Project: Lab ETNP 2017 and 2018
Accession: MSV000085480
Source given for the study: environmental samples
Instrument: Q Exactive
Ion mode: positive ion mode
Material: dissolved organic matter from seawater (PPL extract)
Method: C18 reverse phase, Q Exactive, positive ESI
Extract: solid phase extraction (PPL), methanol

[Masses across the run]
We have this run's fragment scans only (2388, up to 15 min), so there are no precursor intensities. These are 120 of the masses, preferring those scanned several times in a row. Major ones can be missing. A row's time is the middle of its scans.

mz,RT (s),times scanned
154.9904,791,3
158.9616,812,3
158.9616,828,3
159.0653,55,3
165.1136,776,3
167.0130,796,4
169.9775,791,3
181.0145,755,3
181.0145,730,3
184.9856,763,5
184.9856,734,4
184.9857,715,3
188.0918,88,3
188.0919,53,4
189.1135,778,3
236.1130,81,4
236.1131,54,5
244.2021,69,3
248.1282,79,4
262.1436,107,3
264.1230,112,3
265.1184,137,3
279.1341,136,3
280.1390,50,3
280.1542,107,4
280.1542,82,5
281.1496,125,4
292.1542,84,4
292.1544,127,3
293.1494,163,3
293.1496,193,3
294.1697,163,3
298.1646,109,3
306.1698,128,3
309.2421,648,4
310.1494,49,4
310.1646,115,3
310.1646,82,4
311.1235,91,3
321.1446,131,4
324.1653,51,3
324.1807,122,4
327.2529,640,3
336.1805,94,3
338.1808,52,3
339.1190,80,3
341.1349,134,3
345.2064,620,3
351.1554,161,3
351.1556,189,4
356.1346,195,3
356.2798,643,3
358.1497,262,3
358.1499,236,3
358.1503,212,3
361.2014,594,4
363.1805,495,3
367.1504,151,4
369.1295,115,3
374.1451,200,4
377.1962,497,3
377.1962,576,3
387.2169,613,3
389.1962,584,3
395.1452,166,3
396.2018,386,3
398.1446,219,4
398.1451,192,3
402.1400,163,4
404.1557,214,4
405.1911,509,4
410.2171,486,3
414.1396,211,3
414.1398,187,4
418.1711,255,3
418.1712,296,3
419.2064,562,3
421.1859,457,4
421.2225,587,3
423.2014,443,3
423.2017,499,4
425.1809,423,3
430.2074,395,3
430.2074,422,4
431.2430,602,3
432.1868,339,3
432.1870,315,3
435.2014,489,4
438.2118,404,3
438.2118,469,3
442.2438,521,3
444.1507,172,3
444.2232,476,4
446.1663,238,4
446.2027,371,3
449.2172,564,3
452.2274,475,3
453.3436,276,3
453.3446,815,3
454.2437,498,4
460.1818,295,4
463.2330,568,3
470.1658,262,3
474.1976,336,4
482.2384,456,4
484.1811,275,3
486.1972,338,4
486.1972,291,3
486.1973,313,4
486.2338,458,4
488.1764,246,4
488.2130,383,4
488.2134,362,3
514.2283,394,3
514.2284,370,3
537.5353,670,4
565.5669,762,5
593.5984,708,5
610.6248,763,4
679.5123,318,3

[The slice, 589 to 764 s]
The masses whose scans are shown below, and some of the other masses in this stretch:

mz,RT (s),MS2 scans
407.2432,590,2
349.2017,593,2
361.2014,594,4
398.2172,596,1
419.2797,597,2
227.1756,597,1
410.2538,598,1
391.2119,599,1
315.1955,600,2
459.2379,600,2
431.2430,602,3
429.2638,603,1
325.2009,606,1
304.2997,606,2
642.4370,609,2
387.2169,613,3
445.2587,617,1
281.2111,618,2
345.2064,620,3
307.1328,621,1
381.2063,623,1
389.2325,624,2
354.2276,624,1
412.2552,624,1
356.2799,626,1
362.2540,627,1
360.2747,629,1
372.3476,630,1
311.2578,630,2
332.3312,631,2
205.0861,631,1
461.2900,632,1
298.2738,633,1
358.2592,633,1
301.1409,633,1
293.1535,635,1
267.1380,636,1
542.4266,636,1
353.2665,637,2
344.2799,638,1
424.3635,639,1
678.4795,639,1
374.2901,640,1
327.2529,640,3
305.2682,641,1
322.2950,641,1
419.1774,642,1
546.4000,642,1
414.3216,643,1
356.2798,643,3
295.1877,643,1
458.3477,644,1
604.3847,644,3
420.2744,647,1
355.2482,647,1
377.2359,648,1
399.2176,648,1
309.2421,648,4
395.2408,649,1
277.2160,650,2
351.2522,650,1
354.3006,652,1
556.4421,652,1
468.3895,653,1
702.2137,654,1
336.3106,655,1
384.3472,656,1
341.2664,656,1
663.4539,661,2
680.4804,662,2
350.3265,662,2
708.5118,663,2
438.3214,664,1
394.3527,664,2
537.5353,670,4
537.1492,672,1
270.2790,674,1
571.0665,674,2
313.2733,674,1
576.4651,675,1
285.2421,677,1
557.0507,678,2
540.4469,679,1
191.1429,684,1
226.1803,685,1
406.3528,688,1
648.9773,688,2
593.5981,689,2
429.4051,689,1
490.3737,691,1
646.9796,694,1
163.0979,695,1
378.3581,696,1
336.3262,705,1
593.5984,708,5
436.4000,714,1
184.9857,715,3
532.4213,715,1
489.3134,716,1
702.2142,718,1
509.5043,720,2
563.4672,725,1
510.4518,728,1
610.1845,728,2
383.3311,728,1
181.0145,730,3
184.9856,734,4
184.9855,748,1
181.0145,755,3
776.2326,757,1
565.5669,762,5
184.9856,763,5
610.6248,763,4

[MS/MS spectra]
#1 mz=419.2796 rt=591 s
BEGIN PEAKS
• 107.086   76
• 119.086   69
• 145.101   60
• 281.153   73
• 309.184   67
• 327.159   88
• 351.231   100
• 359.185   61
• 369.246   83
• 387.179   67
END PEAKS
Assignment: Composition C25H39O5+; not identified further.
Annotated peaks: 351.231: C24H31O2+; 145.101: C11H13+; 119.086: C9H11+; 107.086: C8H11+

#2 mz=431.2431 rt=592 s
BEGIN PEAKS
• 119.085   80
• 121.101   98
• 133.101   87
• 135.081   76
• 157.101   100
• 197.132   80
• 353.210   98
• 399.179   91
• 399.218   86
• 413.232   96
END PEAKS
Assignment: Composition C25H35O6+; not identified further.
Annotated peaks: 413.232: C25H33O5+; 399.218: C24H31O5+; 353.210: C23H29O3+; 197.132: C15H17+; 157.101: C12H13+; 135.081: C9H11O+; 133.101: C10H13+; 121.101: C9H13+; 119.085: C9H11+

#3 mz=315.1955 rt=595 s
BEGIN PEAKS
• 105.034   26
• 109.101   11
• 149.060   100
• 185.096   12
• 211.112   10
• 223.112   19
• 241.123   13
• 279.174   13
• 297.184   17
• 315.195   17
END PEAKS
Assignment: Composition C20H27O3+; not identified further.
Annotated peaks: 315.195: C20H27O3+ (precursor); 297.184: C20H25O2+; 279.174: C20H23O+; 241.123: C16H17O2+; 211.112: C15H15O+; 185.096: C13H13O+; 149.060: C9H9O2+; 109.101: C8H13+; 105.034: C7H5O+

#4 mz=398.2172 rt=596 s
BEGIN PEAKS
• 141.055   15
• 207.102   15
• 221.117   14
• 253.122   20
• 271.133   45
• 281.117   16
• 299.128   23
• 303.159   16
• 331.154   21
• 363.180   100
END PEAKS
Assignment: Likely formula C20H28O7 ([M+NH4]+, ion C20H32NO7+).
Annotated peaks: 363.180: C20H27O6+; 331.154: C19H23O5+; 303.159: C18H23O4+; 299.128: C18H19O4+; 281.117: C18H17O3+; 271.133: C17H19O3+; 253.122: C17H17O2+; 221.117: C13H17O3+; 207.102: C12H15O3+; 141.055: C7H9O3+

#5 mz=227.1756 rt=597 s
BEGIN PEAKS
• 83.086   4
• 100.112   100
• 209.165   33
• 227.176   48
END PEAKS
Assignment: Composition C12H23N2O2+; not identified further.
Annotated peaks: 227.176: C12H23N2O2+ (precursor); 209.165: C12H21N2O+; 100.112: C6H14N+; 83.086: C6H11+

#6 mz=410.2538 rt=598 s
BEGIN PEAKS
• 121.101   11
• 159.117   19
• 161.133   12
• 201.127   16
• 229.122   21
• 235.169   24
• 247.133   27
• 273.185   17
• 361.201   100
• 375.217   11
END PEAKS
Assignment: Likely formula C22H32O6 ([M+NH4]+, ion C22H36NO6+).
Annotated peaks: 375.217: C22H31O5+; 361.201: C21H29O5+; 273.185: C18H25O2+; 247.133: C15H19O3+; 235.169: C15H23O2+; 201.127: C14H17O+; 161.133: C12H17+; 159.117: C12H15+; 121.101: C9H13+

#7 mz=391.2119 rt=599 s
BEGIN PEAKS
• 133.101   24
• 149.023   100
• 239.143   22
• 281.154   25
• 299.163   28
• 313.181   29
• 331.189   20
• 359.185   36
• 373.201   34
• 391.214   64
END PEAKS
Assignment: Composition C22H31O6+; not identified further.
Annotated peaks: 391.214: C22H31O6+ (precursor); 373.201: C22H29O5+; 359.185: C21H27O5+; 331.189: C20H27O4+; 299.163: C19H23O3+; 281.154: C19H21O2+; 239.143: C17H19O+; 149.023: C8H5O3+; 133.101: C10H13+

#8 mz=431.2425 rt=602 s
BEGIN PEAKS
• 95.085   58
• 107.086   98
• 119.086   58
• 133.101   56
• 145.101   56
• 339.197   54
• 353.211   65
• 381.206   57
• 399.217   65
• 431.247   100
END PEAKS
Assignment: Composition C25H35O6+; not identified further.
Annotated peaks: 431.247: C25H35O6+ (precursor); 399.217: C24H31O5+; 381.206: C24H29O4+; 353.211: C23H29O3+; 339.197: C22H27O3+; 145.101: C11H13+; 133.101: C10H13+; 119.086: C9H11+; 107.086: C8H11+; 95.085: C7H11+

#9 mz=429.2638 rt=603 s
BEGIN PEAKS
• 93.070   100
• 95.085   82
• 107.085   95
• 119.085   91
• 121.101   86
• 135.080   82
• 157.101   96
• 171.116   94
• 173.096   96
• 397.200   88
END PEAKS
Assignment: Composition C26H37O5+; not identified further.
Annotated peaks: 173.096: C12H13O+; 171.116: C13H15+; 157.101: C12H13+; 135.080: C9H11O+; 121.101: C9H13+; 119.085: C9H11+; 107.085: C8H11+; 95.085: C7H11+; 93.070: C7H9+

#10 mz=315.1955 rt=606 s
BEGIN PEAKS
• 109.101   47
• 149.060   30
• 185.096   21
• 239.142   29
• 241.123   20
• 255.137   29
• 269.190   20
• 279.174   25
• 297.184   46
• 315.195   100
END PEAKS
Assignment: Composition C20H27O3+; not identified further.
Annotated peaks: 315.195: C20H27O3+ (precursor); 297.184: C20H25O2+; 279.174: C20H23O+; 269.190: C19H25O+; 255.137: C17H19O2+; 241.123: C16H17O2+; 239.142: C17H19O+; 185.096: C13H13O+; 149.060: C9H9O2+; 109.101: C8H13+

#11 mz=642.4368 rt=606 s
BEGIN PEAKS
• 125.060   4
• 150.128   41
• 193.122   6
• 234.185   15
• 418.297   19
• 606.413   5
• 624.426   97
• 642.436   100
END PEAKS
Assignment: Composition C38H60NO7+; not identified further.
Annotated peaks: 642.436: C38H60NO7+ (precursor); 624.426: C38H58NO6+; 606.413: C38H56NO5+; 234.185: C15H24NO+; 193.122: C12H17O2+; 150.128: C10H16N+; 125.060: C7H9O2+

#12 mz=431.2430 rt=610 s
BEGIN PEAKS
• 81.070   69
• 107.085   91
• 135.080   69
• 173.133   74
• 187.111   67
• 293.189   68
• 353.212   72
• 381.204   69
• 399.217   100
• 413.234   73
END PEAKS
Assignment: Composition C25H35O6+; not identified further.
Annotated peaks: 399.217: C24H31O5+; 353.212: C23H29O3+; 293.189: C21H25O+; 187.111: C13H15O+; 173.133: C13H17+; 135.080: C9H11O+; 107.085: C8H11+; 81.070: C6H9+

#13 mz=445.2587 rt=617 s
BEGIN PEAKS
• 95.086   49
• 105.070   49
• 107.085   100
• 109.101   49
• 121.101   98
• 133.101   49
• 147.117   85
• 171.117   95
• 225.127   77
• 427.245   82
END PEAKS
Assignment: Composition C26H37O6+; not identified further.
Annotated peaks: 225.127: C16H17O+; 171.117: C13H15+; 147.117: C11H15+; 133.101: C10H13+; 121.101: C9H13+; 109.101: C8H13+; 107.085: C8H11+; 105.070: C8H9+; 95.086: C7H11+

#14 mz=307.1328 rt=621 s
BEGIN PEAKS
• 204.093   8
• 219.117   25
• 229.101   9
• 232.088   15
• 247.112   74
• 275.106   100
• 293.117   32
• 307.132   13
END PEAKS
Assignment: Best ion formula, uncertain: C20H19O3+.
Annotated peaks: 307.132: C20H19O3+ (precursor); 293.117: C19H17O3+; 275.106: C19H15O2+; 247.112: C18H15O+; 232.088: C17H12O+•; 229.101: C18H13+; 219.117: C17H15+

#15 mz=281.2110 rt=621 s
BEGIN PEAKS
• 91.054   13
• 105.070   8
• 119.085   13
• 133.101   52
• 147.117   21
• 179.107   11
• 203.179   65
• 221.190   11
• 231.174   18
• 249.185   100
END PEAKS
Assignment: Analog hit: Methyl jasmonate | CCC=CCC1C(=O)CCC1CC(=O)OC | [M+H]+ | delta +56.0626 | +C4H8. 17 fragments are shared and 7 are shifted. So [M+H]+ of C17H28O3. Treat the relationship as a lead only.
Annotated peaks: 249.185: C16H25O2+; 231.174: C16H23O+; 221.190: C15H25O+; 203.179: C15H23+; 147.117: C11H15+; 133.101: C10H13+; 119.085: C9H11+; 105.070: C8H9+; 91.054: C7H7+

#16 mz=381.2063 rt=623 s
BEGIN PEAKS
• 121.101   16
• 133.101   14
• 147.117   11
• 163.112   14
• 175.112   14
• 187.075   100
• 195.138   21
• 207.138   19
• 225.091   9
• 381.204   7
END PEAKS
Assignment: Composition C24H29O4+; not identified further.
Annotated peaks: 381.204: C24H29O4+ (precursor); 225.091: C15H13O2+; 207.138: C13H19O2+; 195.138: C12H19O2+; 187.075: C12H11O2+; 175.112: C12H15O+; 163.112: C11H15O+; 147.117: C11H15+; 133.101: C10H13+; 121.101: C9H13+

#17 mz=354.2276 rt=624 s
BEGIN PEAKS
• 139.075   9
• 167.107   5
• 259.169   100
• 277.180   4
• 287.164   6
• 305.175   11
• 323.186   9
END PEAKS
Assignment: Composition C19H32NO5+; not identified further.
Annotated peaks: 323.186: C18H27O5+; 305.175: C18H25O4+; 287.164: C18H23O3+; 277.180: C17H25O3+; 259.169: C17H23O2+; 167.107: C10H15O2+; 139.075: C8H11O2+

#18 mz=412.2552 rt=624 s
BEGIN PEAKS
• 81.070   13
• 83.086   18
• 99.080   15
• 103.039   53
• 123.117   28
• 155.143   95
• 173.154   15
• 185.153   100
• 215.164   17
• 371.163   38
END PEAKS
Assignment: Likely formula C18H34O9 ([M+NH4]+, ion C18H38NO9+).
Annotated peaks: 215.164: C12H23O3+; 185.153: C11H21O2+; 173.154: C10H21O2+; 155.143: C10H19O+; 123.117: C9H15+; 103.039: C4H7O3+; 99.080: C6H11O+; 83.086: C6H11+; 81.070: C6H9+

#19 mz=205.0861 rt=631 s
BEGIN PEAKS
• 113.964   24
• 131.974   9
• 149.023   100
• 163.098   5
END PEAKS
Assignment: Likely Monobutyl phthalate, CCCCOC(=O)c1ccccc1C(=O)O (C12H14O4, [M+H-H2O]+). Class: Benzene and substituted derivatives.
Annotated peaks: 149.023: C8H5O3+ (*C(=O)c1ccccc1C(=O)O)
Candidates for C12H14O4 [M+H-H2O]+, with the chance of each: Monobutyl phthalate, CCCCOC(=O)c1ccccc1C(=O)O (0.72); none of these (0.28)

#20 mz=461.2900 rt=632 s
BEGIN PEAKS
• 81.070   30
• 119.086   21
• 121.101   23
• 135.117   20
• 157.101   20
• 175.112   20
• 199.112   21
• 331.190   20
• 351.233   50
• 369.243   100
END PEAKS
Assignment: Composition C27H41O6+; not identified further.
Annotated peaks: 369.243: C24H33O3+; 351.233: C24H31O2+; 331.190: C20H27O4+; 199.112: C14H15O+; 175.112: C12H15O+; 157.101: C12H13+; 135.117: C10H15+; 121.101: C9H13+; 119.086: C9H11+; 81.070: C6H9+

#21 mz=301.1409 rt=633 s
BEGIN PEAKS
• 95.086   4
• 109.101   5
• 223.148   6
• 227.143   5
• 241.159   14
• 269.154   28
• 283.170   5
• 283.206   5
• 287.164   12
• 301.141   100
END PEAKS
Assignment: Best ion formula, uncertain: C16H22NaO4+. This scan alone may not settle the call.

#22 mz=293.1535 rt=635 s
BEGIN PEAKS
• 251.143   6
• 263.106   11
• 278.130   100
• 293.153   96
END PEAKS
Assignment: Composition C20H21O2+; not identified further.
Annotated peaks: 293.153: C20H21O2+ (precursor); 278.130: C19H18O2+•; 263.106: C18H15O2+; 251.143: C18H19O+

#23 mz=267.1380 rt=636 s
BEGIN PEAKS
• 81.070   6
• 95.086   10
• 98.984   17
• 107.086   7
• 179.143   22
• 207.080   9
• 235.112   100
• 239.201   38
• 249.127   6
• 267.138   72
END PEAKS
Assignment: Best ion formula, uncertain: C18H19O2+.
Annotated peaks: 267.138: C18H19O2+ (precursor); 249.127: C18H17O+; 235.112: C17H15O+; 207.080: C15H11O+; 107.086: C8H11+; 95.086: C7H11+; 81.070: C6H9+

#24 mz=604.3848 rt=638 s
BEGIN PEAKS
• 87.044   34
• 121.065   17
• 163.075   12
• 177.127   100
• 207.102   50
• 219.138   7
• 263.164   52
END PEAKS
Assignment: Likely Cc1cc(CCC(=O)OCCOCCOCCOC(=O)CCc2cc(C)c(O)c(C(C)(C)C)c2)cc(C(C)(C)C)c1O (C34H50O8, [M+NH4]+). Class: Benzene and substituted derivatives.
Annotated peaks: 263.164: C16H23O3+ (*CCOC(=O)CCc1cc(C)c(O)c(C(C)(C)C)c1); 219.138: C14H19O2+ (*C(=O)CCc1cc(C)c(O)c(C(C)(C)C)c1); 207.102: C12H15O3+; 177.127: C12H17O+ (*Cc1cc(C)c(O)c(C(C)(C)C)c1); 163.075: C10H11O2+; 121.065: C8H9O+; 87.044: C4H7O2+
Candidates for C34H50O8 [M+NH4]+, with the chance of each: Cc1cc(CCC(=O)OCCOCCOCCOC(=O)CCc2cc(C)c(O)c(C(C)(C)C)c2)cc(C(C)(C)C)c1O (0.85); none of these (0.15)

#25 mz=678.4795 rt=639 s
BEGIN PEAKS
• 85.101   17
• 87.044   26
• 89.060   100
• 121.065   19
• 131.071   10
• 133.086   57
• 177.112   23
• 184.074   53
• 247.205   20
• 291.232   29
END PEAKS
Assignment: Ranked ion formulas (unconfirmed): C35H68NO11+, score 0.57. If C35H68NO11+: assigned ions: 291.232 C19H31O2+, 247.205 C17H27O+, 177.112 C8H17O4+, 133.086 C6H13O3+, 131.071 C6H11O3+, 121.065 C8H9O+, 89.060 C4H9O2+, 87.044 C4H7O2+, 85.101 C6H13+.

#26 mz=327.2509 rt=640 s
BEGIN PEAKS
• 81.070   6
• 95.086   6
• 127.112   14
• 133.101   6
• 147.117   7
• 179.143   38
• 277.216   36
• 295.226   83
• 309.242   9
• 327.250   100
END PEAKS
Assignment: Composition C17H36NaO4+; not identified further. This ion alone may not settle the call.

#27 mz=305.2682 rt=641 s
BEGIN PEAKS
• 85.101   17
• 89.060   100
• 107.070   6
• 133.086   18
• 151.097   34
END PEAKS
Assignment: [M+H]+ of C17H36O4; probably 2-[2-(2-undecoxyethoxy)ethoxy]ethanol, CCCCCCCCCCCOCCOCCOCCO or a near isomer. Class: Organooxygen compounds.
Annotated peaks: 151.097: C6H15O4+; 107.070: C4H11O3+; 85.101: C6H13+

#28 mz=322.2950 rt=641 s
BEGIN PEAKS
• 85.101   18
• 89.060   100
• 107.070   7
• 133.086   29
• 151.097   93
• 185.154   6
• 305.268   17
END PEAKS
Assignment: Elutes with scan 27, and the two masses fit one molecule, C17H36O4, as [M+H]+ there and [M+NH4]+ here. [M+NH4]+ of C17H36O4; a weak lead is 2-[2-(2-undecoxyethoxy)ethoxy]ethanol, CCCCCCCCCCCOCCOCCOCCO or something close to it. Class: Organooxygen compounds.
Annotated peaks: 305.268: C17H37O4+; 151.097: C6H15O4+; 107.070: C4H11O3+; 85.101: C6H13+

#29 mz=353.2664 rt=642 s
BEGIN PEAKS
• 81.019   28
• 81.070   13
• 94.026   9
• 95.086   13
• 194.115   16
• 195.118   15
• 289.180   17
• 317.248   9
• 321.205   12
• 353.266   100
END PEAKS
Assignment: Best ion formula, uncertain: C19H38NaO4+. This scan alone may not settle the call.

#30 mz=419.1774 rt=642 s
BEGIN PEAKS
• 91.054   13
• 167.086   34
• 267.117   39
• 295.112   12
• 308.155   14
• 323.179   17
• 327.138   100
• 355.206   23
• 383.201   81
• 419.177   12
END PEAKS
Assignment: Mass differences fit HCl to 383.201. Low-mass fragments fit 91.054 C7H7+. Ranked ion formulas (unconfirmed): C27H28ClO2+, score 0.28.

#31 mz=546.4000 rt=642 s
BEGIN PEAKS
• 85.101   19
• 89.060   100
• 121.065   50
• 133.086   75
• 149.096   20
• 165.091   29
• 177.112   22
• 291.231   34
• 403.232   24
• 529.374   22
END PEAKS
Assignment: [M+NH4]+ of C29H52O8; a weak lead is CCCCCCCCCc1ccc(OCCOCCOCCOCCOCCOCCOCCO)cc1 or something close to it. Class: Benzene and substituted derivatives.
Annotated peaks: 529.374: C29H53O8+; 403.232: C20H35O8+; 291.231: C19H31O2+; 165.091: C10H13O2+; 149.096: C10H13O+; 121.065: C8H9O+; 85.101: C6H13+
Candidates for C29H52O8 [M+NH4]+, with the chance of each: CCCCCCCCCc1ccc(OCCOCCOCCOCCOCCOCCOCCO)cc1 (0.22); CCCCCCC(C)(C)c1ccc(OCCOCCOCCOCCOCCOCCOCCO)cc1 (0.18); none of these (0.60)

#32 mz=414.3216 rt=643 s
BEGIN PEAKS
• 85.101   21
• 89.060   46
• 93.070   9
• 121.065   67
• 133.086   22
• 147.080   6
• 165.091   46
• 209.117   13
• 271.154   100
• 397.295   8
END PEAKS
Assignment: Likely formula C23H40O5 ([M+NH4]+, ion C23H44NO5+).
Annotated peaks: 397.295: C23H41O5+; 271.154: C14H23O5+; 209.117: C12H17O3+; 165.091: C10H13O2+; 147.080: C10H11O+; 121.065: C8H9O+; 93.070: C7H9+; 85.101: C6H13+

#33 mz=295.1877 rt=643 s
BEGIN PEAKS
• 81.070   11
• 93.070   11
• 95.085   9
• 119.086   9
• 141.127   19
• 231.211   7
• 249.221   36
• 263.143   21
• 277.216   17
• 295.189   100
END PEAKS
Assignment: Best ion formula, uncertain: C15H28NaO4+. This ion alone may not settle the call.
Annotated peaks: 295.189: C15H28NaO4+ (precursor); 141.127: C9H17O+; 119.086: C9H11+; 95.085: C7H11+; 93.070: C7H9+; 81.070: C6H9+

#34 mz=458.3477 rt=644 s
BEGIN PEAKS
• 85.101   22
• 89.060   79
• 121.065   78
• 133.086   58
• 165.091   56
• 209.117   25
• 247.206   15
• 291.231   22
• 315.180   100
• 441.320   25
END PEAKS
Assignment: Likely formula C25H44O6 ([M+NH4]+, ion C25H48NO6+). Class: Benzene and substituted derivatives.
Annotated peaks: 441.320: C25H45O6+; 315.180: C16H27O6+; 247.206: C17H27O+; 209.117: C12H17O3+; 165.091: C10H13O2+; 121.065: C8H9O+; 85.101: C6H13+
Candidates for C25H44O6 [M+NH4]+, with the chance of each: CCCCCCC(C)(C)c1ccc(OCCOCCOCCOCCOCCO)cc1 (0.28); CCCCCCCCCc1ccc(OCCOCCOCCOCCOCCO)cc1 (0.14); none of these (0.58)

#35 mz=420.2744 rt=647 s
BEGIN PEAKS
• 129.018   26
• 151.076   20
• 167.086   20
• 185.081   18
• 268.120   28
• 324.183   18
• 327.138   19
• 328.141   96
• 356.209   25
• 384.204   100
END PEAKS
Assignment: Composition C24H38NO5+; not identified further. This scan alone may not settle the call. Much of the strong signal is not assigned to this ion.

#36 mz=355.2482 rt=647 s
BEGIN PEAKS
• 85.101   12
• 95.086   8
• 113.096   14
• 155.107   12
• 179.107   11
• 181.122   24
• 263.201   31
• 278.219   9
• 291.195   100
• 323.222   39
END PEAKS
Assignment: Likely formula C20H34O5 ([M+H]+, ion C20H35O5+).
Annotated peaks: 323.222: C19H31O4+; 291.195: C18H27O3+; 263.201: C17H27O2+; 181.122: C11H17O2+; 179.107: C11H15O2+; 155.107: C9H15O2+; 113.096: C7H13O+; 95.086: C7H11+; 85.101: C6H13+

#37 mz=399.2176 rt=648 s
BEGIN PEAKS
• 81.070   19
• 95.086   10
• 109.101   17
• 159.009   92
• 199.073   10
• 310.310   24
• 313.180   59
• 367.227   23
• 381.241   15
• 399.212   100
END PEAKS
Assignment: Low-mass fragments fit 109.101 C8H13+, 95.086 C7H11+, 81.070 C6H9+.

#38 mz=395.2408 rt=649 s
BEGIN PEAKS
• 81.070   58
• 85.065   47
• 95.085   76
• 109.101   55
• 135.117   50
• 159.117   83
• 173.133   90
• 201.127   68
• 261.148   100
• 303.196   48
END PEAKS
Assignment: Likely formula C20H36O6 ([M+Na]+, ion C20H36NaO6+). This scan alone may not settle the call.
Annotated peaks: 303.196: C19H27O3+; 201.127: C14H17O+; 173.133: C13H17+; 159.117: C12H15+; 135.117: C10H15+; 109.101: C8H13+; 95.085: C7H11+; 85.065: C5H9O+; 81.070: C6H9+

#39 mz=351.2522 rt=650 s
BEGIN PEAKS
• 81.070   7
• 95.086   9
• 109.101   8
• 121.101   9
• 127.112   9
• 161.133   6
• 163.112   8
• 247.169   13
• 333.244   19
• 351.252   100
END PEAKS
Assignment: Likely formula C21H34O4 ([M+H]+, ion C21H35O4+).
Annotated peaks: 351.252: C21H35O4+ (precursor); 333.244: C21H33O3+; 247.169: C16H23O2+; 163.112: C11H15O+; 161.133: C12H17+; 127.112: C8H15O+; 121.101: C9H13+; 109.101: C8H13+; 95.086: C7H11+; 81.070: C6H9+

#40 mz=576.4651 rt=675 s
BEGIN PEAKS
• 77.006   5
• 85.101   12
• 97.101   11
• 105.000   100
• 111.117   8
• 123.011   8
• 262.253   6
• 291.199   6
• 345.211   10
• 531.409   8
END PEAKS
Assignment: Likely formula C32H62O5S ([M+NH4]+, ion C32H66NO5S+). Class: Carboxylic acids and derivatives.
Annotated peaks: 531.409: C30H59O5S+; 291.199: C15H31O3S+; 262.253: C18H32N+; 123.011: C3H7O3S+; 111.117: C8H15+; 105.000: C3H5O2S+; 97.101: C7H13+; 85.101: C6H13+; 77.006: C2H5OS+

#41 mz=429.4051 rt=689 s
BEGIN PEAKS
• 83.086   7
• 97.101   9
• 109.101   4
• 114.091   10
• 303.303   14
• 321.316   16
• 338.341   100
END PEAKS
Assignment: Composition C25H53N2O3+; not identified further.
Annotated peaks: 338.341: C22H44NO+; 321.316: C22H41O+; 114.091: C6H12NO+; 109.101: C8H13+; 97.101: C7H13+; 83.086: C6H11+

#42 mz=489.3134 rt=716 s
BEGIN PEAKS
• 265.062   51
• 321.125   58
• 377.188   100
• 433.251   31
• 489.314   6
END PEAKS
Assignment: Likely formula C29H45O4P ([M+H]+, ion C29H46O4P+). Class: Organic phosphoric acids and derivatives.
Annotated peaks: 489.314: C29H46O4P+ (precursor); 433.251: C25H38O4P+; 377.188: C21H30O4P+; 321.125: C17H22O4P+; 265.062: C13H14O4P+

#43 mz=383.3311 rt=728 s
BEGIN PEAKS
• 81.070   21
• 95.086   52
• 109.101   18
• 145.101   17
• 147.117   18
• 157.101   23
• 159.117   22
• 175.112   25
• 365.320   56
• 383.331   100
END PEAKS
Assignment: Composition C27H43O+; not identified further. Class: Steroids and steroid derivatives.
Annotated peaks: 383.331: C27H43O+ (precursor); 365.320: C27H41+; 175.112: C12H15O+; 159.117: C12H15+; 157.101: C12H13+; 147.117: C11H15+; 145.101: C11H13+; 109.101: C8H13+; 95.086: C7H11+; 81.070: C6H9+

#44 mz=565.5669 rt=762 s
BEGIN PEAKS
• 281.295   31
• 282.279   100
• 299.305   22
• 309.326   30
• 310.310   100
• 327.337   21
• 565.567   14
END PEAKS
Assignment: Composition C36H73N2O2+; not identified further. Class: Fatty Acyls.
Annotated peaks: 565.567: C36H73N2O2+ (precursor); 327.337: C20H43N2O+; 310.310: C20H40NO+; 309.326: C20H41N2+; 299.305: C18H39N2O+; 282.279: C18H36NO+; 281.295: C18H37N2+

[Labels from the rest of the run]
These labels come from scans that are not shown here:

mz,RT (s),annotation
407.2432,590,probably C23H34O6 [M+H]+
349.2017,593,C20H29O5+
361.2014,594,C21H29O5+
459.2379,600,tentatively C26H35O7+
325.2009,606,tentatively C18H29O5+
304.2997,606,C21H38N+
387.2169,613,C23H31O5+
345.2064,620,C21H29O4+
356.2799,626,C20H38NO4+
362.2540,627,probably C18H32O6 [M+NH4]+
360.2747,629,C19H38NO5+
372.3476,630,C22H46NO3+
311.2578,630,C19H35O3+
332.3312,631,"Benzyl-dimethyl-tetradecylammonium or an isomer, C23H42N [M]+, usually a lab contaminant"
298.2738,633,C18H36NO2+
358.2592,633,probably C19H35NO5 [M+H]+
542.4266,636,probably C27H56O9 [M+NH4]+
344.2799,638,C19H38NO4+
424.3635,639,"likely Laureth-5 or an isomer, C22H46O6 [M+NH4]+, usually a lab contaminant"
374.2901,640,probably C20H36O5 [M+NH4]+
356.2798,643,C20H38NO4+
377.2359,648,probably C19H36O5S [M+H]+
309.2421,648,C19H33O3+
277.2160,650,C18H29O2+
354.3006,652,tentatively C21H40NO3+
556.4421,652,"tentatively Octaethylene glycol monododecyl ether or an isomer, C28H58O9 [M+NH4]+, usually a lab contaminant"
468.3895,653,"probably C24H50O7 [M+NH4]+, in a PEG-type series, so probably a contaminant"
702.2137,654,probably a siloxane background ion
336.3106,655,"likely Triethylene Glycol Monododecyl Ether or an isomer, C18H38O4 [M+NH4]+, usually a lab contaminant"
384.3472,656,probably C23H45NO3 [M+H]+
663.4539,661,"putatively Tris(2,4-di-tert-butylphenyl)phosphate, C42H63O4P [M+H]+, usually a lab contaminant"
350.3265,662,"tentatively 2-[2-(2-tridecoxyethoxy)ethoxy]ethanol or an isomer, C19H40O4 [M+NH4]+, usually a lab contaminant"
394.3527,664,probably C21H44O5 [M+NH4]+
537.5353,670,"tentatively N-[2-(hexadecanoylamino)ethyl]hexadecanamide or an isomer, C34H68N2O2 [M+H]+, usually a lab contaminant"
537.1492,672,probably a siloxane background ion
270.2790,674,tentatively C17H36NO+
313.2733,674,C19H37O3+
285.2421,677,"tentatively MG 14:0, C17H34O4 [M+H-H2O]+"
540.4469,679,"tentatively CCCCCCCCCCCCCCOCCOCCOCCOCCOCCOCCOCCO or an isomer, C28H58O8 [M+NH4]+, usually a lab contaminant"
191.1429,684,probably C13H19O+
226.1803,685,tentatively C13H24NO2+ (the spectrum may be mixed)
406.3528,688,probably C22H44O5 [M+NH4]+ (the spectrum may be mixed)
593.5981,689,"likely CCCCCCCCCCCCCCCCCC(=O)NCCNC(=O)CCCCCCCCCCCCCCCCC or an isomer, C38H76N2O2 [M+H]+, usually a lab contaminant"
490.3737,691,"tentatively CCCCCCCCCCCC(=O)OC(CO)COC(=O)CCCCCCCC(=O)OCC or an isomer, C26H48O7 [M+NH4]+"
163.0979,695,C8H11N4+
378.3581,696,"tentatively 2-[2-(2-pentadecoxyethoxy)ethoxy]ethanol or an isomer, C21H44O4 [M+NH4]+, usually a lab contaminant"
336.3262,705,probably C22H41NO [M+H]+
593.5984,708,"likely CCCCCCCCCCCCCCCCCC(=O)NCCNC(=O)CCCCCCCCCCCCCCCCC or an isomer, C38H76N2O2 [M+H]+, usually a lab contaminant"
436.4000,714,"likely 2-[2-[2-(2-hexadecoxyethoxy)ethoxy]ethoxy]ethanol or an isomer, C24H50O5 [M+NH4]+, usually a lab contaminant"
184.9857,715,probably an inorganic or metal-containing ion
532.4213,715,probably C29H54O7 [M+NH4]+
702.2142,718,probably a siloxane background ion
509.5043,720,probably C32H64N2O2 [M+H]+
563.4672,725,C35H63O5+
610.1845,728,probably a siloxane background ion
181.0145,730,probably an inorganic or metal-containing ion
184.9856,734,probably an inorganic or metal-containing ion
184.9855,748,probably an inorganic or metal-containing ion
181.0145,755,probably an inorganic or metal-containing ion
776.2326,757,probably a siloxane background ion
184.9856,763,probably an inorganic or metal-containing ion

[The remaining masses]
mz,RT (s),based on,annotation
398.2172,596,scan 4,probably C20H28O7 [M+NH4]+
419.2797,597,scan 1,C25H39O5+
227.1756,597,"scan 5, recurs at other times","C12H23N2O2+ (perhaps background, or a peak's tail)"
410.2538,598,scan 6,probably C22H32O6 [M+NH4]+
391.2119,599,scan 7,C22H31O6+
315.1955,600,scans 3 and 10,C20H27O3+
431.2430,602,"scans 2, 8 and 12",C25H35O6+
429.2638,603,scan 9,C26H37O5+
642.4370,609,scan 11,C38H60NO7+
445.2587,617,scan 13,C26H37O6+
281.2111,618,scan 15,probably C17H28O3 [M+H]+
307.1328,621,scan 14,tentatively C20H19O3+
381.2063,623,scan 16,C24H29O4+
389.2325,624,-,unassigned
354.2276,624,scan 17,C19H32NO5+
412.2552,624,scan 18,probably C18H34O9 [M+NH4]+
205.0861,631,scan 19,"likely Monobutyl phthalate, C12H14O4 [M+H-H2O]+, usually a lab contaminant"
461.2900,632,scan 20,C27H41O6+
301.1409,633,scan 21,tentatively C16H22NaO4+
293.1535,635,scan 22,C20H21O2+
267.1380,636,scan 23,tentatively C18H19O2+
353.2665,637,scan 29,tentatively C19H38NaO4+
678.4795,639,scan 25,unassigned
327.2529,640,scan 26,probably C17H36NaO4+
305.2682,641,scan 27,"likely 2-[2-(2-undecoxyethoxy)ethoxy]ethanol or an isomer, C17H36O4 [M+H]+, usually a lab contaminant"
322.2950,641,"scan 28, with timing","probably [M+NH4]+ of the molecule that gives 305.2682 (likely 2-[2-(2-undecoxyethoxy)ethoxy]ethanol or an isomer), usually a lab contaminant"
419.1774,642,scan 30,unassigned
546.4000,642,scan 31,"tentatively CCCCCCCCCc1ccc(OCCOCCOCCOCCOCCOCCOCCO)cc1 or an isomer, C29H52O8 [M+NH4]+, usually a lab contaminant"
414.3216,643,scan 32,probably C23H40O5 [M+NH4]+
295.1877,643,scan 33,tentatively C15H28NaO4+
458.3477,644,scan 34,probably C25H44O6 [M+NH4]+
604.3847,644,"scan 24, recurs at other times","likely Cc1cc(CCC(=O)OCCOCCOCCOC(=O)CCc2cc(C)c(O)c(C(C)(C)C)c2)cc(C(C)(C)C)c1O, C34H50O8 [M+NH4]+, usually a lab contaminant (perhaps background, or a peak's tail)"
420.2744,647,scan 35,probably C24H38NO5+ (the spectrum may be mixed)
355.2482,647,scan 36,probably C20H34O5 [M+H]+
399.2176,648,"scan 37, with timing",probably [M+Na]+ of the molecule that gives 377.2359 (C19H36O5S)
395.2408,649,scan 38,probably C20H36O6 [M+Na]+
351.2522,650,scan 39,probably C21H34O4 [M+H]+
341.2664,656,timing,"probably [M+Na]+ of the molecule that gives 336.3106 (likely Triethylene Glycol Monododecyl Ether or an isomer), usually a lab contaminant"
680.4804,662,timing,"probably [M+NH4]+ of the molecule that gives 663.4539 (putatively Tris(2,4-di-tert-butylphenyl)phosphate), usually a lab contaminant"
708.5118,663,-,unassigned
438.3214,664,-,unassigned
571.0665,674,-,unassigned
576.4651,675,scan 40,probably C32H62O5S [M+NH4]+
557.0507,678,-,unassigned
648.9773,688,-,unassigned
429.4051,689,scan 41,C25H53N2O3+
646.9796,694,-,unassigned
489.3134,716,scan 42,probably C29H45O4P [M+H]+
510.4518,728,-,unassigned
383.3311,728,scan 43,C27H43O+
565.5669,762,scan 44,C36H73N2O2+
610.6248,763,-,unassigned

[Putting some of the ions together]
- At 641 s, 2 masses probably come from one molecule, likely 2-[2-(2-undecoxyethoxy)ethoxy]ethanol or an isomer (C17H36O4), usually a lab contaminant: 305.2682 [M+H]+ and 322.2950 [M+NH4]+.
- At 648 s, 2 masses probably come from one molecule, C19H36O5S: 377.2359 [M+H]+ and 399.2176 [M+Na]+.
- At 655 s, 2 masses probably come from one molecule, likely Triethylene Glycol Monododecyl Ether or an isomer (C18H38O4), usually a lab contaminant: 336.3106 [M+NH4]+ and 341.2664 [M+Na]+.
- At 661 s, 2 masses probably come from one molecule, putatively Tris(2,4-di-tert-butylphenyl)phosphate (C42H63O4P), usually a lab contaminant: 663.4539 [M+H]+ and 680.4804 [M+NH4]+.